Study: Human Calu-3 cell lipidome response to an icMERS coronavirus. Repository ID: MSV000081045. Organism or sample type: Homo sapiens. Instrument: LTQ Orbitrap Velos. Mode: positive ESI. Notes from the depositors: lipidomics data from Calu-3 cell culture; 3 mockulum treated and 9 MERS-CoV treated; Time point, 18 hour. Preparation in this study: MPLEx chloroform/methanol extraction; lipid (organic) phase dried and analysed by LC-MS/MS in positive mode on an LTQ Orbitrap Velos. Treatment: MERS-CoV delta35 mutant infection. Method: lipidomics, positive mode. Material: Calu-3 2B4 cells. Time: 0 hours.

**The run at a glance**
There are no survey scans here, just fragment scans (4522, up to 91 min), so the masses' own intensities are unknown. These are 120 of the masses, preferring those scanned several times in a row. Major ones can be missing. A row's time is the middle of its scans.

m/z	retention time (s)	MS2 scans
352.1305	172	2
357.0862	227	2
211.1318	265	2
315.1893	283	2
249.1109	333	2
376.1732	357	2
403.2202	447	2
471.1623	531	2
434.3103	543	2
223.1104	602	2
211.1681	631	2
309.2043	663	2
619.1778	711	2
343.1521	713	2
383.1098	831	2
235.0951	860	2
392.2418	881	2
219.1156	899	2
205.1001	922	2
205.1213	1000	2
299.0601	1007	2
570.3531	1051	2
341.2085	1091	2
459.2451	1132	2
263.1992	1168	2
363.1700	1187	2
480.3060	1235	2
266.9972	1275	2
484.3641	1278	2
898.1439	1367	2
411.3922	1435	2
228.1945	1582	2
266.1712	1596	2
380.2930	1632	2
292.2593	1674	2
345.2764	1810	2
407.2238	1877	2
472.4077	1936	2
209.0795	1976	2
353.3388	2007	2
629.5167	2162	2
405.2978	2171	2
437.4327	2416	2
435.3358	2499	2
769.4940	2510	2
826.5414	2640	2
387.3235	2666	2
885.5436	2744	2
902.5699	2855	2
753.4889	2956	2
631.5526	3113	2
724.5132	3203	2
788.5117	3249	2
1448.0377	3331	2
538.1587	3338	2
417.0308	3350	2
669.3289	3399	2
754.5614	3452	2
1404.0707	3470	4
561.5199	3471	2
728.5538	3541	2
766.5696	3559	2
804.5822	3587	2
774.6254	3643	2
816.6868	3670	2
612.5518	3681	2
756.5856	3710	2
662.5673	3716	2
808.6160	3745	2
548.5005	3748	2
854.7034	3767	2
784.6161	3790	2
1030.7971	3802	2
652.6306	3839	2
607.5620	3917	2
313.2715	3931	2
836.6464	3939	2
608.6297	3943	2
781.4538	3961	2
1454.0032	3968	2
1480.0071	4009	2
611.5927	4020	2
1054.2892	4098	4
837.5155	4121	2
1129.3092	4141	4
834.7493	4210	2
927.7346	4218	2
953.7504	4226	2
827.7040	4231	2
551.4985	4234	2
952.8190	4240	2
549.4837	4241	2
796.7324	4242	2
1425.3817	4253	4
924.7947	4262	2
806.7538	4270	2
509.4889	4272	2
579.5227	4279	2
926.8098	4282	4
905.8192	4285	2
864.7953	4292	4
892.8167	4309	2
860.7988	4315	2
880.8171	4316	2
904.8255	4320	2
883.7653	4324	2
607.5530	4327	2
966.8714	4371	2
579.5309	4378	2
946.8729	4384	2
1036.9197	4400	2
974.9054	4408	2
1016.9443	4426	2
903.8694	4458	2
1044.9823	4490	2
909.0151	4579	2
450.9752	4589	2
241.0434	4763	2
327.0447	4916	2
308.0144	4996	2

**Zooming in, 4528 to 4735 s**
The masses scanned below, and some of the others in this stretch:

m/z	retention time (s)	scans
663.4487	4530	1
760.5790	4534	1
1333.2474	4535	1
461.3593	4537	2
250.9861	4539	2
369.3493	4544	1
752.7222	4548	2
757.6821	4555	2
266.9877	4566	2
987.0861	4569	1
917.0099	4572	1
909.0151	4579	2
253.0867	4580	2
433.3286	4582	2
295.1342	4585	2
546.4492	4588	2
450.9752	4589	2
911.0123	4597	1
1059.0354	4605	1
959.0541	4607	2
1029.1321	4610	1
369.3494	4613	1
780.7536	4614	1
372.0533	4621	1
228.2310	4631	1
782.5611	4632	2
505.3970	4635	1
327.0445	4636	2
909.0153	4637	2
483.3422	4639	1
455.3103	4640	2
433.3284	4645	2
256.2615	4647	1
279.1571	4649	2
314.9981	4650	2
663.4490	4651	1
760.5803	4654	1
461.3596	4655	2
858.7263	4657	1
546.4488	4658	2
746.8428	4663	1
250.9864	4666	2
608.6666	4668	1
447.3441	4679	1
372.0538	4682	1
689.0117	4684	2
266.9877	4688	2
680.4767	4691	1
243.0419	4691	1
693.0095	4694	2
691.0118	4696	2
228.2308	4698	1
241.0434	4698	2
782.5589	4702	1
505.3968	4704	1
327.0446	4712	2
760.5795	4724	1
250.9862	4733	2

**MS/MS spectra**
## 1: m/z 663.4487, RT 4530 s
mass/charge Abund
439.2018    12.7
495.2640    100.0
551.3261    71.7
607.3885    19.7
Precursor loses C4H8 to 607.3885. [M+H]+ of C42H63O4P; best candidate, uncertain: Tris(2,4-di-tert-butylphenyl)phosphate, CC(C)(C)c1ccc(OP(=O)(Oc2ccc(C(C)(C)C)cc2C(C)(C)C)Oc2ccc(C(C)(C)C)cc2C(C)(C)C)c(C(C)(C)C)c1. Estimated probability 0.54. Class: Organic phosphoric acids and derivatives.
Candidates for C42H63O4P [M+H]+, with the chance of each: Tris(2,4-di-tert-butylphenyl)phosphate, CC(C)(C)c1ccc(OP(=O)(Oc2ccc(C(C)(C)C)cc2C(C)(C)C)Oc2ccc(C(C)(C)C)cc2C(C)(C)C)c(C(C)(C)C)c1, p=54% | tris(3,5-ditert-butylphenyl) phosphate, CC(C)(C)c1cc(OP(=O)(Oc2cc(C(C)(C)C)cc(C(C)(C)C)c2)Oc2cc(C(C)(C)C)cc(C(C)(C)C)c2)cc(C(C)(C)C)c1, p=4% | other, p=42%

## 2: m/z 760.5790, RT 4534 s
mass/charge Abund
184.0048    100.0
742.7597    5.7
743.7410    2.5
Tentative composition C42H83NO8P+. A better scan would help confirm this. Much of the strong signal is not assigned to this ion.

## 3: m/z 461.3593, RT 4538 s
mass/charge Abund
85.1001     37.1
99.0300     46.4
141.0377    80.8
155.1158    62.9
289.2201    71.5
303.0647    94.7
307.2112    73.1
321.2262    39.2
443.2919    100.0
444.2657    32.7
Tentative composition C29H49O4+. A better scan would help confirm this. Much of the strong signal is not assigned to this ion.

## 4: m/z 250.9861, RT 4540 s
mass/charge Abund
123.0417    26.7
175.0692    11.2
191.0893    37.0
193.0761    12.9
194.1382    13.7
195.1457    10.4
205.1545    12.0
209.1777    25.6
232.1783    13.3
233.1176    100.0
Reads as inorganic or metal-containing ion. A better scan would help confirm this. Estimated probability 0.78.

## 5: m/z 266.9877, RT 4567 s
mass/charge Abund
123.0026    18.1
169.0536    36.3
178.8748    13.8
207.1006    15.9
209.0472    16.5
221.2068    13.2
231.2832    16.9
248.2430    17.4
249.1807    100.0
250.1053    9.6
Reads as inorganic or metal-containing ion. A better scan would help confirm this. Estimated probability 0.78.

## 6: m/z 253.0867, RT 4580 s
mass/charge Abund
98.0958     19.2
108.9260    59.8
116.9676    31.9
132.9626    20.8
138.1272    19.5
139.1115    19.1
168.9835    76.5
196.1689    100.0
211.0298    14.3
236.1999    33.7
Unassigned.

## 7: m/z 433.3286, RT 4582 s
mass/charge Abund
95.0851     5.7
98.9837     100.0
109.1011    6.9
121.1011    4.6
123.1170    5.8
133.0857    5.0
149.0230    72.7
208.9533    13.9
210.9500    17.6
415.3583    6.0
Tentative composition C27H45O4+.

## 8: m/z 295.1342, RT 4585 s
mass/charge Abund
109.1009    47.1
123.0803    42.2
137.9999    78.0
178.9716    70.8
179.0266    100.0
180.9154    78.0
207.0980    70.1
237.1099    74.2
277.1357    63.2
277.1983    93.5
Low-mass fragments fit 123.0803 C8H11O+, 109.1009 C8H13+.

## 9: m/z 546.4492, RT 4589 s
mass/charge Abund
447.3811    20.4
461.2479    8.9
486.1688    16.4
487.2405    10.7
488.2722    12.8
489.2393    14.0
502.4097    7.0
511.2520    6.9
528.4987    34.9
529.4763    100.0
Tentative composition C34H60NO4+. A better scan would help confirm this. Much of the strong signal is not assigned to this ion.

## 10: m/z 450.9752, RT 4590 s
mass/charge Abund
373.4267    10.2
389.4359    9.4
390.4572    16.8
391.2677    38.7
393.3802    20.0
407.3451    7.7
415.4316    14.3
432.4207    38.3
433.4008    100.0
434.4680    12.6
Reads as inorganic or metal-containing ion. A better scan would help confirm this. Estimated probability 0.78.

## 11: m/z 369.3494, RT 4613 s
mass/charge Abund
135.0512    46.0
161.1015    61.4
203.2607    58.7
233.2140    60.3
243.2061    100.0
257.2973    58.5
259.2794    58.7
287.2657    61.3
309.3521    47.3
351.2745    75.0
Composition C27H45+; not identified further. A better scan would help confirm this. Much of the strong signal is not assigned to this ion.

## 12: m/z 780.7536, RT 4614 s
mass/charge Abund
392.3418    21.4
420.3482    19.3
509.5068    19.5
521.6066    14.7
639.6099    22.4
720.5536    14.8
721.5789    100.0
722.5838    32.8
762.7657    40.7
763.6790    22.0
Tentative composition C53H98NO2+. A better scan would help confirm this. Much of the strong signal is not assigned to this ion.

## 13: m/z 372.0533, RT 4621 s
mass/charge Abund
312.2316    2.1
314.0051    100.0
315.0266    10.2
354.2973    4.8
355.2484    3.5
Reads as inorganic or metal-containing ion. A better scan would help confirm this. Estimated probability 0.71.

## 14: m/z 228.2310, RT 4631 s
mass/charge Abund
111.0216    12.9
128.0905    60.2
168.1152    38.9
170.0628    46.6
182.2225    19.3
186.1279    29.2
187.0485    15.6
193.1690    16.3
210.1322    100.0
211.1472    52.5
Tentative composition C14H30NO+. A better scan would help confirm this. Much of the strong signal is not assigned to this ion.

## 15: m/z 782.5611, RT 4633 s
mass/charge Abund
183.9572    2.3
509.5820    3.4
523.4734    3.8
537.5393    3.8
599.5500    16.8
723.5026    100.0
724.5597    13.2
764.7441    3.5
Composition C42H82NNaO8P+; not identified further. A better scan would help confirm this. Much of the strong signal is not assigned to this ion.

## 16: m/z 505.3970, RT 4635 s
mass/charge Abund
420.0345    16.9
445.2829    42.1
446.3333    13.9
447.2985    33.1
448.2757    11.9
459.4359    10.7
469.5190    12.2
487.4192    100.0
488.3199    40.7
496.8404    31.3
Tentative composition C30H53N2O4+. A better scan would help confirm this.

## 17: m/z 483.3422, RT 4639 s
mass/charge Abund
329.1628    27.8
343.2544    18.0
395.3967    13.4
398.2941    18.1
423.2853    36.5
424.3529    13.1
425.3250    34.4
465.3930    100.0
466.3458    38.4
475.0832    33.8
Tentative composition C29H48NaO4+. Another ion of the same compound would help confirm this.

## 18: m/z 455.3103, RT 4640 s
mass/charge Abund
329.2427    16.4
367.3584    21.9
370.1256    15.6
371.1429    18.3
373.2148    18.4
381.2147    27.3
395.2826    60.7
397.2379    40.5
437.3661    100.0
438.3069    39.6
Tentative composition C27H44NaO4+. Another ion of the same compound would help confirm this.

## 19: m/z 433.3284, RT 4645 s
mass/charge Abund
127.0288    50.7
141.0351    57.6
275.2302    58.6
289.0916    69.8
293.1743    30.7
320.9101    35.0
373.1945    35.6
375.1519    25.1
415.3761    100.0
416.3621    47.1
Tentative composition C27H45O4+. Much of the strong signal is not assigned to this ion.

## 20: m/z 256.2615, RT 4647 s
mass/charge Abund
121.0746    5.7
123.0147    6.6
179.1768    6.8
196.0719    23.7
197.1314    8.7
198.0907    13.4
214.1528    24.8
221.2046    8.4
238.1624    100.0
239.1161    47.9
Composition C16H34NO+; not identified further. A better scan would help confirm this. Much of the strong signal is not assigned to this ion.

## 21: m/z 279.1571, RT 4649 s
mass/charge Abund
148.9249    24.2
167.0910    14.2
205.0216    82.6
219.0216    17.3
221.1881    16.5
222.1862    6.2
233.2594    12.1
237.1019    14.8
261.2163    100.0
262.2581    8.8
Composition C16H23O4+; not identified further. A better scan would help confirm this. Much of the strong signal is not assigned to this ion.

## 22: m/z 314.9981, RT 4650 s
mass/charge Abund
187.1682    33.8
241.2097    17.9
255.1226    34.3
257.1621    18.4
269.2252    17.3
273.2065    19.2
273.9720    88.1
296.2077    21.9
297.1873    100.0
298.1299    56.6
Reads as inorganic or metal-containing ion. A better scan would help confirm this. Estimated probability 0.78.

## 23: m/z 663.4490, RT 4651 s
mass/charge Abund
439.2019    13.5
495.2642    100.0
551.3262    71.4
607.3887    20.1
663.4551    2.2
Precursor loses C4H8 to 607.3887. [M+H]+ of C42H63O4P; best candidate, uncertain: Tris(2,4-di-tert-butylphenyl)phosphate, CC(C)(C)c1ccc(OP(=O)(Oc2ccc(C(C)(C)C)cc2C(C)(C)C)Oc2ccc(C(C)(C)C)cc2C(C)(C)C)c(C(C)(C)C)c1. Estimated probability 0.54. Class: Organic phosphoric acids and derivatives.
Candidates for C42H63O4P [M+H]+, with the chance of each: Tris(2,4-di-tert-butylphenyl)phosphate, CC(C)(C)c1ccc(OP(=O)(Oc2ccc(C(C)(C)C)cc2C(C)(C)C)Oc2ccc(C(C)(C)C)cc2C(C)(C)C)c(C(C)(C)C)c1, p=54% | tris(3,5-ditert-butylphenyl) phosphate, CC(C)(C)c1cc(OP(=O)(Oc2cc(C(C)(C)C)cc(C(C)(C)C)c2)Oc2cc(C(C)(C)C)cc(C(C)(C)C)c2)cc(C(C)(C)C)c1, p=4% | other, p=42%

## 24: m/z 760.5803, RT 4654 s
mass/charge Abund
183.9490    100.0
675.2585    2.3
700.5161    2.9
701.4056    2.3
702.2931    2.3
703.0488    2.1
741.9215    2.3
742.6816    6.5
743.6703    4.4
Composition C42H83NO8P+; not identified further. A better scan would help confirm this. Much of the strong signal is not assigned to this ion.

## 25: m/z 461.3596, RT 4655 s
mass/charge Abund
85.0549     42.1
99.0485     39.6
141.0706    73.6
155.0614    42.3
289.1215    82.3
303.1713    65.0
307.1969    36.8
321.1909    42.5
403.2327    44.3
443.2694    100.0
Tentative composition C29H49O4+. A better scan would help confirm this. Much of the strong signal is not assigned to this ion.

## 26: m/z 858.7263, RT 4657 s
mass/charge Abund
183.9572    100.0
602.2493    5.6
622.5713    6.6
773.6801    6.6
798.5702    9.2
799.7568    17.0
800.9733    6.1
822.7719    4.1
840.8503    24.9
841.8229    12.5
Tentative composition C50H101NO7P+. Another ion of the same compound would help confirm this.

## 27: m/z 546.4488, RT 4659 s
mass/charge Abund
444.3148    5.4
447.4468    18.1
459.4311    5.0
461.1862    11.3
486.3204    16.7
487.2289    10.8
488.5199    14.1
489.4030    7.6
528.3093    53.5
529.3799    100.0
Tentative composition C34H60NO4+. A better scan would help confirm this. Much of the strong signal is not assigned to this ion.

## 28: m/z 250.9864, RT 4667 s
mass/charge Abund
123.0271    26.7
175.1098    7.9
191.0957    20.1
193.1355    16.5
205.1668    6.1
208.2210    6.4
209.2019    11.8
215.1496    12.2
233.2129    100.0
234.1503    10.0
Reads as inorganic or metal-containing ion. A better scan would help confirm this. Estimated probability 0.78.

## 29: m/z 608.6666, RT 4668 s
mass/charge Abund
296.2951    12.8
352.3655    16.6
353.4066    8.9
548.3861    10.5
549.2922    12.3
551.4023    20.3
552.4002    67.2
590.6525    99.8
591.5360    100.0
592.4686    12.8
Composition C41H86NO+; not identified further. A better scan would help confirm this.

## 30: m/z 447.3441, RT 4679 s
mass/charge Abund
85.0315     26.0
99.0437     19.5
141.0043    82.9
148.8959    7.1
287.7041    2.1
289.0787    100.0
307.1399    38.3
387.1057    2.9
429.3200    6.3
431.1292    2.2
Tentative composition C28H47O4+. A better scan would help confirm this. Much of the strong signal is not assigned to this ion.

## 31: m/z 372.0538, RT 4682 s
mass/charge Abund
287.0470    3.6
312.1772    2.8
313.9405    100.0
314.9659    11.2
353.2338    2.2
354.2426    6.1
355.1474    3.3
Reads as inorganic or metal-containing ion. Estimated probability 0.80.

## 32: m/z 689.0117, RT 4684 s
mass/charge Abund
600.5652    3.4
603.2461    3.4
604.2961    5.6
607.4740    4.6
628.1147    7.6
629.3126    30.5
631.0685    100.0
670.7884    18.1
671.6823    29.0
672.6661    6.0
Reads as inorganic or metal-containing ion. A better scan would help confirm this. Estimated probability 0.76.

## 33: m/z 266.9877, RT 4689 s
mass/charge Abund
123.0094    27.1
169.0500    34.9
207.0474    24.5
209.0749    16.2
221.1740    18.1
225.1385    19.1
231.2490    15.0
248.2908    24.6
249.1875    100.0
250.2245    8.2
Reads as inorganic or metal-containing ion. A better scan would help confirm this. Estimated probability 0.78.

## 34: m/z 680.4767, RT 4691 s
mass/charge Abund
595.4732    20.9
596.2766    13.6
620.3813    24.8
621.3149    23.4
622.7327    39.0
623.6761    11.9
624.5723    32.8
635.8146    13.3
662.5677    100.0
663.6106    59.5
Tentative composition C42H67NO4P+. Another ion of the same compound would help confirm this. Much of the strong signal is not assigned to this ion.

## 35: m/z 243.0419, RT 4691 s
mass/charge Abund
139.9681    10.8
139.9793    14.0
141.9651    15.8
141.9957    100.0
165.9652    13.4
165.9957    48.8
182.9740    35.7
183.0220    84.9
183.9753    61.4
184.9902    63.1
Precursor loses C2H4O2 to 183.0220. Tentative formulas, best first: C9H11N2O4S+, score 0.80. Top candidate: [M+H]+ of C9H10N2O4S.

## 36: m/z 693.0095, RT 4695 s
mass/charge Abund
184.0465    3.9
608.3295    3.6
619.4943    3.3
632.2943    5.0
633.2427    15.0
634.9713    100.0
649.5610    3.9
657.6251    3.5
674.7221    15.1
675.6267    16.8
Reads as inorganic or metal-containing ion. A better scan would help confirm this. Estimated probability 0.78.

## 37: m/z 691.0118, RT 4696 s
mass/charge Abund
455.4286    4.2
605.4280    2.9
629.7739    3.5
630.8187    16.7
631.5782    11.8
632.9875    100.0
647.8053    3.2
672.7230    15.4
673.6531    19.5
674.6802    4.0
Reads as inorganic or metal-containing ion. A better scan would help confirm this. Estimated probability 0.78.

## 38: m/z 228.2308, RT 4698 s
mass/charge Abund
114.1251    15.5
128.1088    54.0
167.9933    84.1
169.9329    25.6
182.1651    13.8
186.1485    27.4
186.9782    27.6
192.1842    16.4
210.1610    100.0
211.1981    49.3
Tentative composition C14H30NO+. Much of the strong signal is not assigned to this ion.

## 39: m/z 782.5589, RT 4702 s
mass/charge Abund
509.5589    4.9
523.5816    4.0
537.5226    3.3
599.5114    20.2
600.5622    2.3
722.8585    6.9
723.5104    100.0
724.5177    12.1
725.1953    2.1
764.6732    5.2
Tentative composition C42H82NNaO8P+. A better scan would help confirm this.

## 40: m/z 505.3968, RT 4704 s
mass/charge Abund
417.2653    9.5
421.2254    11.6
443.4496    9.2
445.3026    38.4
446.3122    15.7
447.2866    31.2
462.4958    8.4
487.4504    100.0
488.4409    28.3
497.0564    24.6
Tentative composition C30H53N2O4+. A better scan would help confirm this.

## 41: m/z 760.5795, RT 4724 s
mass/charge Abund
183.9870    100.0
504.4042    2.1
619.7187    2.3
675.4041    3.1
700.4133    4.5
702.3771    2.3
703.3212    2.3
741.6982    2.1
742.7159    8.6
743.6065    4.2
Composition C42H83NO8P+; not identified further. A better scan would help confirm this.

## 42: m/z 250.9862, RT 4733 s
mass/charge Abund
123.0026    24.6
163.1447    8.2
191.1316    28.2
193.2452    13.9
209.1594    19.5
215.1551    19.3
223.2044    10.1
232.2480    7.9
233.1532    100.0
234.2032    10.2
Reads as inorganic or metal-containing ion. A better scan would help confirm this. Estimated probability 0.78.

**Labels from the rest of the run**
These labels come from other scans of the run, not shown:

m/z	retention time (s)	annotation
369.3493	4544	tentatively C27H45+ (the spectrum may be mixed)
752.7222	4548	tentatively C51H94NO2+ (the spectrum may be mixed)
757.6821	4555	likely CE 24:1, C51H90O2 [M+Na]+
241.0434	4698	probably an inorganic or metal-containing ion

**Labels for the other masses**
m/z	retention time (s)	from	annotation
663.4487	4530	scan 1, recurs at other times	tentatively Tris(2,4-di-tert-butylphenyl)phosphate, C42H63O4P [M+H]+, usually a lab contaminant (perhaps background, or a peak's tail)
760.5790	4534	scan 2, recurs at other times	tentatively C42H83NO8P+ (the spectrum may be mixed) (perhaps background, or a peak's tail)
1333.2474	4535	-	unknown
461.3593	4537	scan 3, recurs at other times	tentatively C29H49O4+ (the spectrum may be mixed) (perhaps background, or a peak's tail)
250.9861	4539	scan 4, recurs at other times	probably an inorganic or metal-containing ion (perhaps background, or a peak's tail)
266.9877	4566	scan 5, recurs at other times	probably an inorganic or metal-containing ion (perhaps background, or a peak's tail)
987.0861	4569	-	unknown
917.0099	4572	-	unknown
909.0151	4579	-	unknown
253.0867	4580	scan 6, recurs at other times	unknown (perhaps background, or a peak's tail)
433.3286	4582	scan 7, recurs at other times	tentatively C27H45O4+ (perhaps background, or a peak's tail)
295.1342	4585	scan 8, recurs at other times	unknown (perhaps background, or a peak's tail)
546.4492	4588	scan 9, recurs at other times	tentatively C34H60NO4+ (the spectrum may be mixed) (perhaps background, or a peak's tail)
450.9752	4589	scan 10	probably an inorganic or metal-containing ion
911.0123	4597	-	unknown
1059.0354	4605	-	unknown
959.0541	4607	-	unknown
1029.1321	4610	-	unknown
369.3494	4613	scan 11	probably C27H45+ (the spectrum may be mixed)
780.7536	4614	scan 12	tentatively C53H98NO2+ (the spectrum may be mixed)
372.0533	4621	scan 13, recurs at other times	probably an inorganic or metal-containing ion (perhaps background, or a peak's tail)
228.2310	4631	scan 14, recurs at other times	tentatively C14H30NO+ (the spectrum may be mixed) (perhaps background, or a peak's tail)
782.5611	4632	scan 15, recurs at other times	probably C42H82NNaO8P+ (the spectrum may be mixed) (perhaps background, or a peak's tail)
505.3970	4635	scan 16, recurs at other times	tentatively C30H53N2O4+ (perhaps background, or a peak's tail)
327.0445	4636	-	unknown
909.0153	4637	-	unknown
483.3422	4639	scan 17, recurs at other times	tentatively C29H48NaO4+ (perhaps background, or a peak's tail)
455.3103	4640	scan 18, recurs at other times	tentatively C27H44NaO4+ (perhaps background, or a peak's tail)
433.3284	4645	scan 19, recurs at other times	tentatively C27H45O4+ (the spectrum may be mixed) (perhaps background, or a peak's tail)
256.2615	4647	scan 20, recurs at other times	probably C16H34NO+ (the spectrum may be mixed) (perhaps background, or a peak's tail)
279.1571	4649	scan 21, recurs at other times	probably C16H23O4+ (the spectrum may be mixed) (perhaps background, or a peak's tail)
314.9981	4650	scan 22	probably an inorganic or metal-containing ion
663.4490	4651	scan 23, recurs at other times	tentatively Tris(2,4-di-tert-butylphenyl)phosphate, C42H63O4P [M+H]+, usually a lab contaminant (perhaps background, or a peak's tail)
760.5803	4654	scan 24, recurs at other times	probably C42H83NO8P+ (the spectrum may be mixed) (perhaps background, or a peak's tail)
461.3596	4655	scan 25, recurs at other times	tentatively C29H49O4+ (the spectrum may be mixed) (perhaps background, or a peak's tail)
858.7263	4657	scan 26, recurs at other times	tentatively C50H101NO7P+ (perhaps background, or a peak's tail)
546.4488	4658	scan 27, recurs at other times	tentatively C34H60NO4+ (the spectrum may be mixed) (perhaps background, or a peak's tail)
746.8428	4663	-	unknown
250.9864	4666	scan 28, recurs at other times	probably an inorganic or metal-containing ion (perhaps background, or a peak's tail)
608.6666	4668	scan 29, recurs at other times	probably C41H86NO+ (perhaps background, or a peak's tail)
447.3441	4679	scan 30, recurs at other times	tentatively C28H47O4+ (the spectrum may be mixed) (perhaps background, or a peak's tail)
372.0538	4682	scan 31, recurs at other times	probably an inorganic or metal-containing ion (perhaps background, or a peak's tail)
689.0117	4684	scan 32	probably an inorganic or metal-containing ion
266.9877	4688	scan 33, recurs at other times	probably an inorganic or metal-containing ion (perhaps background, or a peak's tail)
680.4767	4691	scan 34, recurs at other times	tentatively C42H67NO4P+ (the spectrum may be mixed) (perhaps background, or a peak's tail)
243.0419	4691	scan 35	unknown
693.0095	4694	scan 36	probably an inorganic or metal-containing ion
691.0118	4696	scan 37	probably an inorganic or metal-containing ion
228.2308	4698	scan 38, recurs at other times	tentatively C14H30NO+ (the spectrum may be mixed) (perhaps background, or a peak's tail)
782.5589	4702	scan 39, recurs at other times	tentatively C42H82NNaO8P+ (perhaps background, or a peak's tail)
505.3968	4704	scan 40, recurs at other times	tentatively C30H53N2O4+ (perhaps background, or a peak's tail)
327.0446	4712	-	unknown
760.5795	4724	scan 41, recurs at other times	probably C42H83NO8P+ (perhaps background, or a peak's tail)
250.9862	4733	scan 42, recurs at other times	probably an inorganic or metal-containing ion (perhaps background, or a peak's tail)